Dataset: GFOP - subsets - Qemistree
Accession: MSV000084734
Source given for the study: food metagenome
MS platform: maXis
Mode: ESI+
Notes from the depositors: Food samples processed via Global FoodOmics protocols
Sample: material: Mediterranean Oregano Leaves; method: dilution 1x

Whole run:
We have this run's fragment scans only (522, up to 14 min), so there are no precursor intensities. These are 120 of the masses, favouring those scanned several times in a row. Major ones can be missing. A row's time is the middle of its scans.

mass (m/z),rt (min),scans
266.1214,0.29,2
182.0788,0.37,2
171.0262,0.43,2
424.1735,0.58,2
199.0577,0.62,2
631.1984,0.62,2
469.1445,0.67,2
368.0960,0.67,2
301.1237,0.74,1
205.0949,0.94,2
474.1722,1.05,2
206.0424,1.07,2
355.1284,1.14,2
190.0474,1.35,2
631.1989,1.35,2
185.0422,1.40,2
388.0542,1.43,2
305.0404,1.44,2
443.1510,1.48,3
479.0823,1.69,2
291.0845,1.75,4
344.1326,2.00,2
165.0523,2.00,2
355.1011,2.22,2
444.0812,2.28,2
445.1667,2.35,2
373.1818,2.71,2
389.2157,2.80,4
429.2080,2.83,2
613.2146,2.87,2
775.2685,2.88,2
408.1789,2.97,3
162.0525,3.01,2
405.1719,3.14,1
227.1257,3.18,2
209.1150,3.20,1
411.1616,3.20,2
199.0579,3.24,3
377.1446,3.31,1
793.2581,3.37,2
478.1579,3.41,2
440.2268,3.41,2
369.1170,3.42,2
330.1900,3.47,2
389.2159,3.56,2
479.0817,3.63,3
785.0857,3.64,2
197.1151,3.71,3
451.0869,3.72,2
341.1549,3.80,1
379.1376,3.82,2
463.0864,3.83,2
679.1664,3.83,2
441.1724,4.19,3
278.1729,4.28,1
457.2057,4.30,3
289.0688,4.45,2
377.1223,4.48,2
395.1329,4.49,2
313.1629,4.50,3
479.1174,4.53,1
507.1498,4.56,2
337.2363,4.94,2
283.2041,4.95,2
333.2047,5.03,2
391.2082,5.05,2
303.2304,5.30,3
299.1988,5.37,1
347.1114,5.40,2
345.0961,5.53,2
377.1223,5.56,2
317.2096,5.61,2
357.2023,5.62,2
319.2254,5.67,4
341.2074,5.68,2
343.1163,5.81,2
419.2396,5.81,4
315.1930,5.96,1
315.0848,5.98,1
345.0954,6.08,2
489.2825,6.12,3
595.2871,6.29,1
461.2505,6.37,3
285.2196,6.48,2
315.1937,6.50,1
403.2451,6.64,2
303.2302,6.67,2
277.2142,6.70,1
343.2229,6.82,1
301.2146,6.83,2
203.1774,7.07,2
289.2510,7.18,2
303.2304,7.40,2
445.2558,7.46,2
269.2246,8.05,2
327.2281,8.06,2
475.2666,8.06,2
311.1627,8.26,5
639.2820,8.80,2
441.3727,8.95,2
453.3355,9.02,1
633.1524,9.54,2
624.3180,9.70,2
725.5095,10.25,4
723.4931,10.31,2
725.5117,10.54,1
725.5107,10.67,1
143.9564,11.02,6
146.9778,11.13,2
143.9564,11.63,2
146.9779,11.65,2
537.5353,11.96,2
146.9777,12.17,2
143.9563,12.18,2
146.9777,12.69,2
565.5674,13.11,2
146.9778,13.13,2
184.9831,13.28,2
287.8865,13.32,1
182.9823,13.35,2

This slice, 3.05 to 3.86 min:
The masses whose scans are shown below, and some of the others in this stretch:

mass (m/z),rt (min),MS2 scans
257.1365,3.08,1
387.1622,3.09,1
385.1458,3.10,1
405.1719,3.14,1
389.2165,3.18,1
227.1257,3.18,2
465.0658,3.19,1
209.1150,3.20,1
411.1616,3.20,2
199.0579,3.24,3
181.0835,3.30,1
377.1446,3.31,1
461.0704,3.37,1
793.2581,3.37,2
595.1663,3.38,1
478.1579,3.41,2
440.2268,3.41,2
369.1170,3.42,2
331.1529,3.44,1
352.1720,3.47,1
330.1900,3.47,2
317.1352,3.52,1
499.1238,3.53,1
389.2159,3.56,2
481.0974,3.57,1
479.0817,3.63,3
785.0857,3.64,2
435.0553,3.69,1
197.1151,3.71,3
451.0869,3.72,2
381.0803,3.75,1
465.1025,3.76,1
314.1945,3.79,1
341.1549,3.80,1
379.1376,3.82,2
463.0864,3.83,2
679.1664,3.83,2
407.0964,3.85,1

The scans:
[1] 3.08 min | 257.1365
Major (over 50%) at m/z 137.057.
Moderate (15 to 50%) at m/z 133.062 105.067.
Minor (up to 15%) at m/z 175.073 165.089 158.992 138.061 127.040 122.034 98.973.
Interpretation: Ion C13H21O5+, likely [M+H]+ of C13H20O5; structure open.
Assigned peaks: m/z 105.067 C8H9+ | m/z 133.062 C9H9O+ | m/z 137.057 C8H9O2+ | m/z 165.089 C10H13O2+ (loss of C3H8O3)
Structure candidates for C13H20O5 [M+H]+, most likely first: 2-[4-(3-Hydroxypropyl)-2-methoxyphenoxy]-1,3-propanediol, COc1cc(CCCO)ccc1OC(CO)CO (50%) | other (50%)

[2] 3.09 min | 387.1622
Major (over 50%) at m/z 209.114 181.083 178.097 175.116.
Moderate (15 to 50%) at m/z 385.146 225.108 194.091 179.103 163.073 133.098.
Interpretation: Neutral losses: C6H10O5 to 225.108.

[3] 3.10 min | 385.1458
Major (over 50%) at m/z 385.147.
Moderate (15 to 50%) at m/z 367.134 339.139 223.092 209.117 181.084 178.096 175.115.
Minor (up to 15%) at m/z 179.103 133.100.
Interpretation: Neutral losses: H2O to 367.134, CH2O2 to 339.139, C6H10O5 to 223.092. Small ions: 133.100 C10H13+.

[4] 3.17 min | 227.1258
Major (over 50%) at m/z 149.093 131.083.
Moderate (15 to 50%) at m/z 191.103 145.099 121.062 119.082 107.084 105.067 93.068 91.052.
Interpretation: Neutral formula C12H18O4 ([M+H]+); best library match 12-hydroxyjasmonic acid, SMILES C(=CCCO)CC1C(=O)CCC1CC(=O)O. Class: Lipids and lipid-like molecules > Fatty Acyls.
Assigned peaks: m/z 91.052 C7H7+ | m/z 93.068 C7H9+ | m/z 105.067 C8H9+ | m/z 107.084 C8H11+ | m/z 121.062 C8H9O+ | m/z 131.083 C10H11+ | m/z 145.099 C11H13+ | m/z 149.093 C10H13O+ (loss of C2H6O3) | m/z 191.103 C12H15O2+ (loss of 2 H2O)

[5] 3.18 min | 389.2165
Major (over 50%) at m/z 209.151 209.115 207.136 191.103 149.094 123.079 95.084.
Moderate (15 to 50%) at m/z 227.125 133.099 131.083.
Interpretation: Ion C19H33O8+, likely [M+H]+ of C19H32O8; structure open. Likely class: Fatty Acyls.
Assigned peaks: m/z 95.084 C7H11+ | m/z 123.079 C8H11O+ | m/z 131.083 C10H11+ | m/z 133.099 C10H13+ | m/z 149.094 C10H13O+ | m/z 191.103 C12H15O2+ | m/z 207.136 C13H19O2+ | m/z 209.115 C12H17O3+ | m/z 209.151 C13H21O2+ | m/z 227.125 C12H19O4+
Structure candidates for C19H32O8 [M+H]+, most likely first: icariside B5, CC1=CC(=O)CC(C)(C)C1(O)CCC(C)OC1OC(CO)C(O)C(O)C1O (19%) | 9,13-Dihydroxy-4-megastigmen-3-one 9-glucoside, CC(CCC1C(CO)=CC(=O)CC1(C)C)OC1OC(CO)C(O)C(O)C1O (13%) | CC(O)CCC1C(COC2OC(CO)C(O)C(O)C2O)=CC(=O)CC1(C)C (7%) | CC1=CC(=O)CC(C)(C)C1C(O)CC(C)OC1OC(CO)C(O)C(O)C1O (5%) | Dihydroroseoside, CC(C=CC1(O)C(C)CC(=O)CC1(C)C)OC1OC(CO)C(O)C(O)C1O (3%) | other (53%)

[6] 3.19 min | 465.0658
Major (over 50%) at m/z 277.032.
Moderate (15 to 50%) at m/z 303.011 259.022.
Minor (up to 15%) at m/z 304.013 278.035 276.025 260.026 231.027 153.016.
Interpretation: Ion C20H17O13+, likely [M+H]+ of C20H16O13; structure open. Likely class: Tannins.
Assigned peaks: m/z 231.027 C12H7O5+ | m/z 259.022 C13H7O6+ | m/z 277.032 C13H9O7+

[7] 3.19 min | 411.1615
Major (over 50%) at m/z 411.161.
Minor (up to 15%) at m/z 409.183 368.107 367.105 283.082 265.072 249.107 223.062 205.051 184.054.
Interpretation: Tentative composition C18H28NaO9+. This scan alone may not settle the call.

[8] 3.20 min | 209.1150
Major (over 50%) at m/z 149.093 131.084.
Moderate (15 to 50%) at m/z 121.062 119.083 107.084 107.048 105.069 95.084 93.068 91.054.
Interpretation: Comes out with scan 4, and the two masses fit one molecule, C12H18O4, as [M+H]+ there and [M+H-H2O]+ here. Tentatively 12-hydroxyjasmonic acid, O=C(O)CC1CCC(=O)C1CC=CCCO or a related isomer (C12H18O4, [M+H-H2O]+).
Assigned peaks: m/z 91.054 C7H7+ | m/z 93.068 C7H9+ | m/z 95.084 C7H11+ | m/z 105.069 C8H9+ | m/z 107.048 C7H7O+ | m/z 107.084 C8H11+ | m/z 119.083 C9H11+ (loss of C3H6O3) | m/z 121.062 C8H9O+ (loss of C4H8O2) | m/z 131.084 C10H11+ (loss of C2H6O3) | m/z 149.093 C10H13O+ (loss of C2H4O2)
Structure candidates for C12H18O4 [M+H-H2O]+, most likely first: 12-hydroxyjasmonic acid, O=C(O)CC1CCC(=O)C1CC=CCCO (22%) | 4'-hydroxyjasmonic acid, CC(O)C=CCC1C(=O)CCC1CC(=O)O (6%) | other (72%)

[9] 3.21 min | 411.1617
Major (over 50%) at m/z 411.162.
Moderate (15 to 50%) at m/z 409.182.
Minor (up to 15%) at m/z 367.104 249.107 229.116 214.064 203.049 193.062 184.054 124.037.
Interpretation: Ion C18H28NaO9+, likely [M+Na]+ of C18H28O9; structure open.

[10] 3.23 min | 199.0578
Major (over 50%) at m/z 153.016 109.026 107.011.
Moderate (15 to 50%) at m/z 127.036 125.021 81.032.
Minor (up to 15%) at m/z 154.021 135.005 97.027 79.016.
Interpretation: Likely Ethyl gallate, CCOC(=O)c1cc(O)c(O)c(O)c1 (C9H10O5, [M+H]+). Likely class: Benzene and substituted derivatives.
Assigned peaks: m/z 79.016 C5H3O+ | m/z 81.032 C5H5O+ | m/z 97.027 C5H5O2+ | m/z 109.026 C6H5O2+ (loss of C3H6O3) | m/z 125.021 C6H5O3+ (*c1cc(O)c(O)c(O)c1) | m/z 127.036 C6H7O3+ (*c1cc(O)c(O)c(O)c1) | m/z 153.016 C7H5O4+ (loss of C2H6O)
Structure candidates for C9H10O5 [M+H]+, most likely first: Ethyl gallate, CCOC(=O)c1cc(O)c(O)c(O)c1 (90%) | other (10%)

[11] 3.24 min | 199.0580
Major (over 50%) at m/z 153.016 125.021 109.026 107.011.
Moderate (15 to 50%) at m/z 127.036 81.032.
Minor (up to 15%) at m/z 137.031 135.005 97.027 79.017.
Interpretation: Likely Ethyl gallate, CCOC(=O)c1cc(O)c(O)c(O)c1 (C9H10O5, [M+H]+). Likely class: Benzene and substituted derivatives.
Assigned peaks: m/z 79.017 C5H3O+ | m/z 81.032 C5H5O+ | m/z 97.027 C5H5O2+ | m/z 109.026 C6H5O2+ (loss of C3H6O3) | m/z 125.021 C6H5O3+ (*c1cc(O)c(O)c(O)c1) | m/z 127.036 C6H7O3+ (*c1cc(O)c(O)c(O)c1) | m/z 153.016 C7H5O4+ (loss of C2H6O)
Structure candidates for C9H10O5 [M+H]+, most likely first: Ethyl gallate, CCOC(=O)c1cc(O)c(O)c(O)c1 (90%) | other (10%)

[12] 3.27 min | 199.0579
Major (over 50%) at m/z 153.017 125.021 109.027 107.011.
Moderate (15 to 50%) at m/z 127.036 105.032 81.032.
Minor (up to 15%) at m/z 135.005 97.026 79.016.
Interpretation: Likely Ethyl gallate, CCOC(=O)c1cc(O)c(O)c(O)c1 (C9H10O5, [M+H]+). Likely class: Benzene and substituted derivatives.
Assigned peaks: m/z 79.016 C5H3O+ | m/z 81.032 C5H5O+ | m/z 97.026 C5H5O2+ | m/z 105.032 C7H5O+ benzoyl | m/z 109.027 C6H5O2+ (loss of C3H6O3) | m/z 125.021 C6H5O3+ (*c1cc(O)c(O)c(O)c1) | m/z 127.036 C6H7O3+ (*c1cc(O)c(O)c(O)c1) | m/z 153.017 C7H5O4+ (loss of C2H6O)
Structure candidates for C9H10O5 [M+H]+, most likely first: Ethyl gallate, CCOC(=O)c1cc(O)c(O)c(O)c1 (89%) | other (11%)

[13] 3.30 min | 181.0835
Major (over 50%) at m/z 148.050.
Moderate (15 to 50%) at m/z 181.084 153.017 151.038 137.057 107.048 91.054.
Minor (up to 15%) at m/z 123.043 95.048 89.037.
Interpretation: Tentative formulas, best first: C10H13O3+, score 0.41.

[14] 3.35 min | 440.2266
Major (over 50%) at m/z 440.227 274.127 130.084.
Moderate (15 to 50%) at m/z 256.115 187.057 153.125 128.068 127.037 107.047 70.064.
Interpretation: Tentative formulas, best first: C22H34NO8+, score 0.59. Under C22H34NO8+: fragment formulas: 274.127 C12H20NO6+, 256.115 C12H18NO5+, 187.057 C8H11O5+, 153.125 C10H17O+, 127.037 C6H7O3+, 107.047 C7H7O+.

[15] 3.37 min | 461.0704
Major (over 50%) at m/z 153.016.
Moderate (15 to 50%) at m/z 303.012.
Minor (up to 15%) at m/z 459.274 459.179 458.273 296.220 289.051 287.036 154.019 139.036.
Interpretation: Tentative composition C21H17O12+.
Assigned peaks: m/z 153.016 C7H5O4+ | m/z 287.036 C11H11O9+

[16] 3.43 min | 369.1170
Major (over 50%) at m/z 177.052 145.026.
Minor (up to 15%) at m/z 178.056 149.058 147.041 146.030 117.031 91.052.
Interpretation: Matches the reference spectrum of 4-Feruloylquinic acid. Formula C17H20O9, ion [M+H]+, structure COc1cc(C=CC(=O)OC2C(O)CC(O)(C(=O)O)CC2O)ccc1O. Could also be 3-O-Feruloylquinic acid (COc1cc(C=CC(=O)OC2CC(O)(C(=O)O)CC(O)C2O)ccc1O). Belongs to Organic oxygen compounds > Organooxygen compounds.
Assigned peaks: m/z 117.031 C8H5O+ | m/z 145.026 C9H5O2+ | m/z 149.058 C9H9O2+ | m/z 177.052 C10H9O3+

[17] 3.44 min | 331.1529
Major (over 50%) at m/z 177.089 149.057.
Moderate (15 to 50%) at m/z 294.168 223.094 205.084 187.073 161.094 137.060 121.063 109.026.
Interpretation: Ion C19H23O5+, likely [M+H]+ of C19H22O5; structure open.
Assigned peaks: m/z 109.026 C6H5O2+ | m/z 121.063 C8H9O+ | m/z 137.060 C8H9O2+ | m/z 149.057 C9H9O2+ | m/z 161.094 C11H13O+ | m/z 177.089 C11H13O2+ | m/z 187.073 C12H11O2+ | m/z 205.084 C12H13O3+ | m/z 223.094 C12H15O4+
Structure candidates for C19H22O5 [M+H]+, most likely first: Fragransol B, COc1cc(C2Oc3c(OC)cc(CCO)cc3C2C)ccc1O (15%) | other (85%)

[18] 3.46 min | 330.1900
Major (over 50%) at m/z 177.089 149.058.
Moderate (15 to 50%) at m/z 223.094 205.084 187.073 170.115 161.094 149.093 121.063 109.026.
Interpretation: Ion C16H28NO6+, likely [M+H]+ of C16H27NO6; structure open.
Assigned peaks: m/z 109.026 C6H5O2+ | m/z 121.063 C8H9O+ | m/z 149.058 C9H9O2+ | m/z 149.093 C10H13O+ | m/z 161.094 C11H13O+ | m/z 170.115 C9H16NO2+ | m/z 177.089 C11H13O2+

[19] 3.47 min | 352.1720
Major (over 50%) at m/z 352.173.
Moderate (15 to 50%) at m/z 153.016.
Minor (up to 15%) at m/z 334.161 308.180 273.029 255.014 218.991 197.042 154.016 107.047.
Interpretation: Elutes with scan 18, and together they fit one molecule, C16H27NO6, as [M+H]+ there and [M+Na]+ here. That would make the ion C16H27NNaO6+.
Assigned peaks: m/z 153.016 C7H5O4+ | m/z 197.042 C9H9O5+ | m/z 308.180 C15H27NNaO4+ (loss of CO2) | m/z 334.161 C16H25NNaO5+ (loss of H2O) | m/z 352.173 C16H27NNaO6+ precursor

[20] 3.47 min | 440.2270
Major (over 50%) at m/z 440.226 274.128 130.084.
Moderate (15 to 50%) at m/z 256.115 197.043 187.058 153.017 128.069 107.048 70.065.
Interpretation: Small ions: 70.065 C4H8N+. Tentative formulas, best first: C22H34NO8+, score 0.47.

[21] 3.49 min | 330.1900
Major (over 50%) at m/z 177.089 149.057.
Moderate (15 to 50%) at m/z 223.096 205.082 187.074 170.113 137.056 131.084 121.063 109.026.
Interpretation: Ion C16H28NO6+, likely [M+H]+ of C16H27NO6; structure open.
Assigned peaks: m/z 109.026 C6H5O2+ | m/z 121.063 C8H9O+ | m/z 131.084 C10H11+ | m/z 149.057 C9H9O2+ | m/z 177.089 C11H13O2+

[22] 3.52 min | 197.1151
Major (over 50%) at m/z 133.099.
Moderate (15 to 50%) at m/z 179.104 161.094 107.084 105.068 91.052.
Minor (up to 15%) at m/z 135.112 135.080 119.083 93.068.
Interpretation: Likely Loliolide, CC1(C)CC(O)CC2(C)OC(=O)C=C12 (C11H16O3, [M+H]+).
Assigned peaks: m/z 91.052 C7H7+ | m/z 93.068 C7H9+ | m/z 105.068 C8H9+ (loss of C3H8O3) | m/z 107.084 C8H11+ (loss of C3H6O3) | m/z 119.083 C9H11+ (loss of C2H6O3) | m/z 133.099 C10H13+ (loss of CH2O2 + H2O) | m/z 135.080 C9H11O+ (loss of C2H6O2) | m/z 161.094 C11H13O+ (loss of 2 H2O) | m/z 179.104 C11H15O2+ (loss of H2O)
Structure candidates for C11H16O3 [M+H]+, most likely first: Loliolide, CC1(C)CC(O)CC2(C)OC(=O)C=C12 (88%) | other (12%)

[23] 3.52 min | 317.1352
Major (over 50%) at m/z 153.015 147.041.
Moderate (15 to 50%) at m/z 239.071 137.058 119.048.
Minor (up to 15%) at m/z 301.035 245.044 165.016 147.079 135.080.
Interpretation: Tentative composition C18H21O5+. This scan alone may not settle the call.
Assigned peaks: m/z 119.048 C8H7O+ | m/z 135.080 C9H11O+ | m/z 137.058 C8H9O2+ | m/z 147.041 C9H7O2+ | m/z 147.079 C10H11O+ | m/z 153.015 C7H5O4+ | m/z 165.016 C8H5O4+ | m/z 245.044 C13H9O5+ (loss of C5H12)

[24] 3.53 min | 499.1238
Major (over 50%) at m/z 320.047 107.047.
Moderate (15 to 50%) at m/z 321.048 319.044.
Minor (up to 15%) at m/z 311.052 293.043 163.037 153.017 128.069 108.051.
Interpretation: Ion C20H28NaO11S+, likely [M+Na]+ of C20H28O11S; structure open. This scan alone may not settle the call.
Assigned peaks: m/z 153.017 C7H5O4+ | m/z 163.037 C9H7O3+
Structure candidates for C20H28O11S [M+Na]+, most likely first: COc1cc(C=CCSCC(OC2OC(CO)C(O)C(O)C2O)C(=O)O)cc(OC)c1O (in silico) (10%) | other (90%)

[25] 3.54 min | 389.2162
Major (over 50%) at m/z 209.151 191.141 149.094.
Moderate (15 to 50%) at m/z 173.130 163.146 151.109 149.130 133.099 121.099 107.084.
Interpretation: Ion C19H33O8+, likely [M+H]+ of C19H32O8; structure open. Likely class: Fatty Acyls.
Assigned peaks: m/z 107.084 C8H11+ | m/z 121.099 C9H13+ | m/z 133.099 C10H13+ | m/z 149.094 C10H13O+ | m/z 149.130 C11H17+ | m/z 151.109 C10H15O+ | m/z 163.146 C12H19+ | m/z 173.130 C13H17+ | m/z 191.141 C13H19O+ | m/z 209.151 C13H21O2+

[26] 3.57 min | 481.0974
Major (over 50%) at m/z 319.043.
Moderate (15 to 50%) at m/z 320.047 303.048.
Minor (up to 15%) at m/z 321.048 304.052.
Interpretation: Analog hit: Isoquercitroside | O=c1c(OC2OC(C(O)CO)C(O)C2O)c(-c2ccc(O)c(O)c2)oc2cc(O)cc(O)c12 | [M+H]+ | delta +15.9949 | +O. Formula C21H20O13, [M+H]+. The link is tentative.
Assigned peaks: m/z 303.048 C15H11O7+ | m/z 319.043 C15H11O8+

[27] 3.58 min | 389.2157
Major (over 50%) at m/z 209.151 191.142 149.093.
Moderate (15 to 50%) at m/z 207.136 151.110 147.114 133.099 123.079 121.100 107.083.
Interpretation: Ion C19H33O8+, likely [M+H]+ of C19H32O8; structure open. Likely class: Fatty Acyls.
Assigned peaks: m/z 107.083 C8H11+ | m/z 121.100 C9H13+ | m/z 123.079 C8H11O+ | m/z 133.099 C10H13+ | m/z 147.114 C11H15+ | m/z 149.093 C10H13O+ | m/z 151.110 C10H15O+ | m/z 191.142 C13H19O+ | m/z 207.136 C13H19O2+ | m/z 209.151 C13H21O2+

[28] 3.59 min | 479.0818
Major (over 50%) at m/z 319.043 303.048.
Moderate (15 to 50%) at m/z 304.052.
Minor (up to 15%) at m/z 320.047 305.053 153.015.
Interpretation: Tentatively Quercetin-3-O-glucuronide, O=C(O)C1OC(Oc2c(-c3ccc(O)c(O)c3)oc3cc(O)cc(O)c3c2=O)C(O)C(O)C1O or a related isomer (C21H18O13, [M+H]+). Likely class: Flavonoids.
Assigned peaks: m/z 303.048 C15H11O7+ | m/z 319.043 C15H11O8+

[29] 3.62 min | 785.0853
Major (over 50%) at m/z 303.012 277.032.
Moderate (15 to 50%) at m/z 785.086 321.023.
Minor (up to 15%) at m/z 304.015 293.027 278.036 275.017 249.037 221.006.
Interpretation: Ion C34H25O22+, likely [M+H]+ of C34H24O22; structure open. Likely class: Tannins.
Assigned peaks: m/z 249.037 C12H9O6+ | m/z 275.017 C13H7O7+ | m/z 277.032 C13H9O7+ | m/z 293.027 C13H9O8+ | m/z 321.023 C14H9O9+

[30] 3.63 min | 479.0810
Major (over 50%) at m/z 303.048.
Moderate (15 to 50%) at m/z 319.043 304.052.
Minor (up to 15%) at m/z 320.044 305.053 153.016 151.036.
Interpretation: Tentatively Quercetin-3-O-glucuronide, O=C(O)C1OC(Oc2c(-c3ccc(O)c(O)c3)oc3cc(O)cc(O)c3c2=O)C(O)C(O)C1O or a related isomer (C21H18O13, [M+H]+). Likely class: Flavonoids.
Assigned peaks: m/z 153.016 C7H5O4+ | m/z 303.048 C15H11O7+ | m/z 319.043 C15H11O8+

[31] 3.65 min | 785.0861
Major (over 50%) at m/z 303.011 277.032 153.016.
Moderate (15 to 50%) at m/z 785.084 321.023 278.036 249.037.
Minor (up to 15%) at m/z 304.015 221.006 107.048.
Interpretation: Ion C34H25O22+, likely [M+H]+ of C34H24O22; structure open. Likely class: Tannins.
Assigned peaks: m/z 107.048 C7H7O+ | m/z 153.016 C7H5O4+ | m/z 249.037 C12H9O6+ | m/z 277.032 C13H9O7+

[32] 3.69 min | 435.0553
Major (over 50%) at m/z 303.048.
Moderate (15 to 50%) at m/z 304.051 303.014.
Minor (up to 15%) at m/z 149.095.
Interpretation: Composition C19H15O12+; not identified further.
Assigned peaks: m/z 303.048 C15H11O7+
Structure candidates for C19H14O12 [M+H]+, most likely first: Ellagic acid 4-O-xylopyranoside, O=c1oc2c(O)c(OC3OCC(O)C(O)C3O)cc3c(=O)oc4c(O)c(O)cc1c4c23 (22%) | O=c1oc2c(O)c(OC3OC(CO)C(O)C3O)cc3c(=O)oc4c(O)c(O)cc1c4c23 (6%) | other (72%)

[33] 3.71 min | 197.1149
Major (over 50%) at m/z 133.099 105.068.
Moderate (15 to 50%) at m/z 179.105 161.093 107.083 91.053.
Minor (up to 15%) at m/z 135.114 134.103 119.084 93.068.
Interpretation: Likely Loliolide, CC1(C)CC(O)CC2(C)OC(=O)C=C12 (C11H16O3, [M+H]+).
Assigned peaks: m/z 91.053 C7H7+ | m/z 93.068 C7H9+ | m/z 105.068 C8H9+ (loss of C3H8O3) | m/z 107.083 C8H11+ (loss of C3H6O3) | m/z 119.084 C9H11+ (loss of C2H6O3) | m/z 133.099 C10H13+ (loss of CH2O2 + H2O) | m/z 161.093 C11H13O+ (loss of 2 H2O) | m/z 179.105 C11H15O2+ (loss of H2O)
Structure candidates for C11H16O3 [M+H]+, most likely first: Loliolide, CC1(C)CC(O)CC2(C)OC(=O)C=C12 (88%) | other (12%)

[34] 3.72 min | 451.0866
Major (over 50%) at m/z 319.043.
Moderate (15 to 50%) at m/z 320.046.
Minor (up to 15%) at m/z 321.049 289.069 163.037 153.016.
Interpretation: Tentatively Myricetin-3-O-xyloside, O=c1c(OC2OCC(O)C(O)C2O)c(-c2cc(O)c(O)c(O)c2)oc2cc(O)cc(O)c12 or a related isomer (C20H18O12, [M+H]+). Likely class: Flavonoids.
Assigned peaks: m/z 153.016 C7H5O4+ | m/z 289.069 C15H13O6+ | m/z 319.043 C15H11O8+

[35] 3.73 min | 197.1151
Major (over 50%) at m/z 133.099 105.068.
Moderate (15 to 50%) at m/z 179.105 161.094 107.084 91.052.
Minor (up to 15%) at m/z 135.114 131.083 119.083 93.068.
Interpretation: Likely Loliolide, CC1(C)CC(O)CC2(C)OC(=O)C=C12 (C11H16O3, [M+H]+).
Assigned peaks: m/z 91.052 C7H7+ | m/z 93.068 C7H9+ | m/z 105.068 C8H9+ (loss of C3H8O3) | m/z 107.084 C8H11+ (loss of C3H6O3) | m/z 119.083 C9H11+ (loss of C2H6O3) | m/z 131.083 C10H11+ | m/z 133.099 C10H13+ (loss of CH2O2 + H2O) | m/z 135.114 C10H15+ (loss of CH2O3) | m/z 161.094 C11H13O+ (loss of 2 H2O) | m/z 179.105 C11H15O2+ (loss of H2O)
Structure candidates for C11H16O3 [M+H]+, most likely first: Loliolide, CC1(C)CC(O)CC2(C)OC(=O)C=C12 (88%) | other (12%)

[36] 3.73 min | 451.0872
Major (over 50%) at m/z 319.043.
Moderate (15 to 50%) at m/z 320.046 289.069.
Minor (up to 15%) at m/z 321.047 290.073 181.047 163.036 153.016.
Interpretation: Tentatively Myricetin-3-O-xyloside, O=c1c(OC2OCC(O)C(O)C2O)c(-c2cc(O)c(O)c(O)c2)oc2cc(O)cc(O)c12 or a related isomer (C20H18O12, [M+H]+). Likely class: Flavonoids.
Assigned peaks: m/z 153.016 C7H5O4+ | m/z 163.036 C9H7O3+ | m/z 289.069 C15H13O6+ | m/z 319.043 C15H11O8+

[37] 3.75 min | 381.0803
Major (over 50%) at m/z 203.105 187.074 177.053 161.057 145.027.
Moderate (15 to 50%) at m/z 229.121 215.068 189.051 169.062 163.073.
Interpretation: Tentative formulas, best first: C18H21O5S2+, score 0.34; C14H21O10S+, score 0.09.

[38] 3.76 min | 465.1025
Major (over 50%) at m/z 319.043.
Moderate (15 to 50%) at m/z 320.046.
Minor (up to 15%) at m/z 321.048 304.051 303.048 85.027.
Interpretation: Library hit: Myricitrin; C21H20O12; [M+H]+; CC1OC(Oc2c(-c3cc(O)c(O)c(O)c3)oc3cc(O)cc(O)c3c2=O)C(O)C(O)C1O. A positional isomer or stereoisomer could give the same spectrum. Belongs to Phenylpropanoids and polyketides > Flavonoids.
Assigned peaks: m/z 85.027 C4H5O2+ | m/z 303.048 C15H11O7+ | m/z 319.043 C15H11O8+

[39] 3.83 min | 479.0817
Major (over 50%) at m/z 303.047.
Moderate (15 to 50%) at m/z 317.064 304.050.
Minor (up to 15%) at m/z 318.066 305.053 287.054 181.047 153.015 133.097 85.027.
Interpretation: [M+H]+ of C21H18O13: Quercetin-3-O-glucuronide, O=C(O)C1OC(Oc2c(-c3ccc(O)c(O)c3)oc3cc(O)cc(O)c3c2=O)C(O)C(O)C1O, or an isomer much like it. Likely class: Flavonoids.
Assigned peaks: m/z 85.027 C4H5O2+ | m/z 153.015 C7H5O4+ | m/z 181.047 C9H9O4+ | m/z 287.054 C15H11O6+ | m/z 303.047 C15H11O7+ | m/z 317.064 C16H13O7+
Structure candidates for C21H18O13 [M+H]+, most likely first: Quercetin-3-O-glucuronide, O=C(O)C1OC(Oc2c(-c3ccc(O)c(O)c3)oc3cc(O)cc(O)c3c2=O)C(O)C(O)C1O (42%) | other (58%)

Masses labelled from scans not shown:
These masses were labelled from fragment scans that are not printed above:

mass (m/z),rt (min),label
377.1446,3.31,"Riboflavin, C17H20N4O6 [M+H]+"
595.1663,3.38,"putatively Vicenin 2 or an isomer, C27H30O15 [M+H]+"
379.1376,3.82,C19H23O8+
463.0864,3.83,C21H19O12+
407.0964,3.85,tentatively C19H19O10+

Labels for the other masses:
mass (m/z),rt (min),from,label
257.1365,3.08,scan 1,probably C13H20O5 [M+H]+
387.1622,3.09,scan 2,unassigned
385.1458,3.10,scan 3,unassigned
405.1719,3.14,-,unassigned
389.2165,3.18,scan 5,probably C19H32O8 [M+H]+
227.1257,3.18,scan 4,"putatively 12-hydroxyjasmonic acid, C12H18O4 [M+H]+"
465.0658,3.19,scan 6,probably C20H16O13 [M+H]+
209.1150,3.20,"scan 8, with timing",probably [M+H-H2O]+ of the molecule that gives 227.1257 (putatively 12-hydroxyjasmonic acid)
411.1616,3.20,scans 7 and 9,probably C18H28O9 [M+Na]+
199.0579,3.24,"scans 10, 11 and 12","likely Ethyl gallate, C9H10O5 [M+H]+"
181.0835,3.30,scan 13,unassigned
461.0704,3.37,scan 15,tentatively C21H17O12+
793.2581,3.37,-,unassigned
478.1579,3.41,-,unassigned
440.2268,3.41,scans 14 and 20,unassigned
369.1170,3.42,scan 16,"putatively 4-Feruloylquinic acid or an isomer, C17H20O9 [M+H]+"
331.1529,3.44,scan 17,probably C19H22O5 [M+H]+
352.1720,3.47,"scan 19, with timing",probably [M+Na]+ of the molecule that gives 330.1900 (C16H27NO6)
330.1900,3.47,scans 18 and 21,probably C16H27NO6 [M+H]+
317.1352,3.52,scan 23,tentatively C18H21O5+
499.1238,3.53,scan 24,probably C20H28O11S [M+Na]+
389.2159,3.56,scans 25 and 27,probably C19H32O8 [M+H]+
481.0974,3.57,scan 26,probably C21H20O13 [M+H]+
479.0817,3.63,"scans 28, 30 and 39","Quercetin-3-O-glucuronide or an isomer, C21H18O13 [M+H]+"
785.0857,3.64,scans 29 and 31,probably C34H24O22 [M+H]+
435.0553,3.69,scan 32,C19H15O12+
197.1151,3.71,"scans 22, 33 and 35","likely Loliolide, C11H16O3 [M+H]+"
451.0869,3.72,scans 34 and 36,"tentatively Myricetin-3-O-xyloside or an isomer, C20H18O12 [M+H]+"
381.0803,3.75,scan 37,unassigned
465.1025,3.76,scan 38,"putatively Myricitrin or an isomer, C21H20O12 [M+H]+"
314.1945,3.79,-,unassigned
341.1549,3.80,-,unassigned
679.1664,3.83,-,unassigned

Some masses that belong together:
- At 3.18 min, 2 masses probably come from one molecule, putatively 12-hydroxyjasmonic acid (C12H18O4): 227.1257 [M+H]+ and 209.1150 [M+H-H2O]+.
- At 3.47 min, 2 masses probably come from one molecule, C16H27NO6: 330.1900 [M+H]+ and 352.1720 [M+Na]+.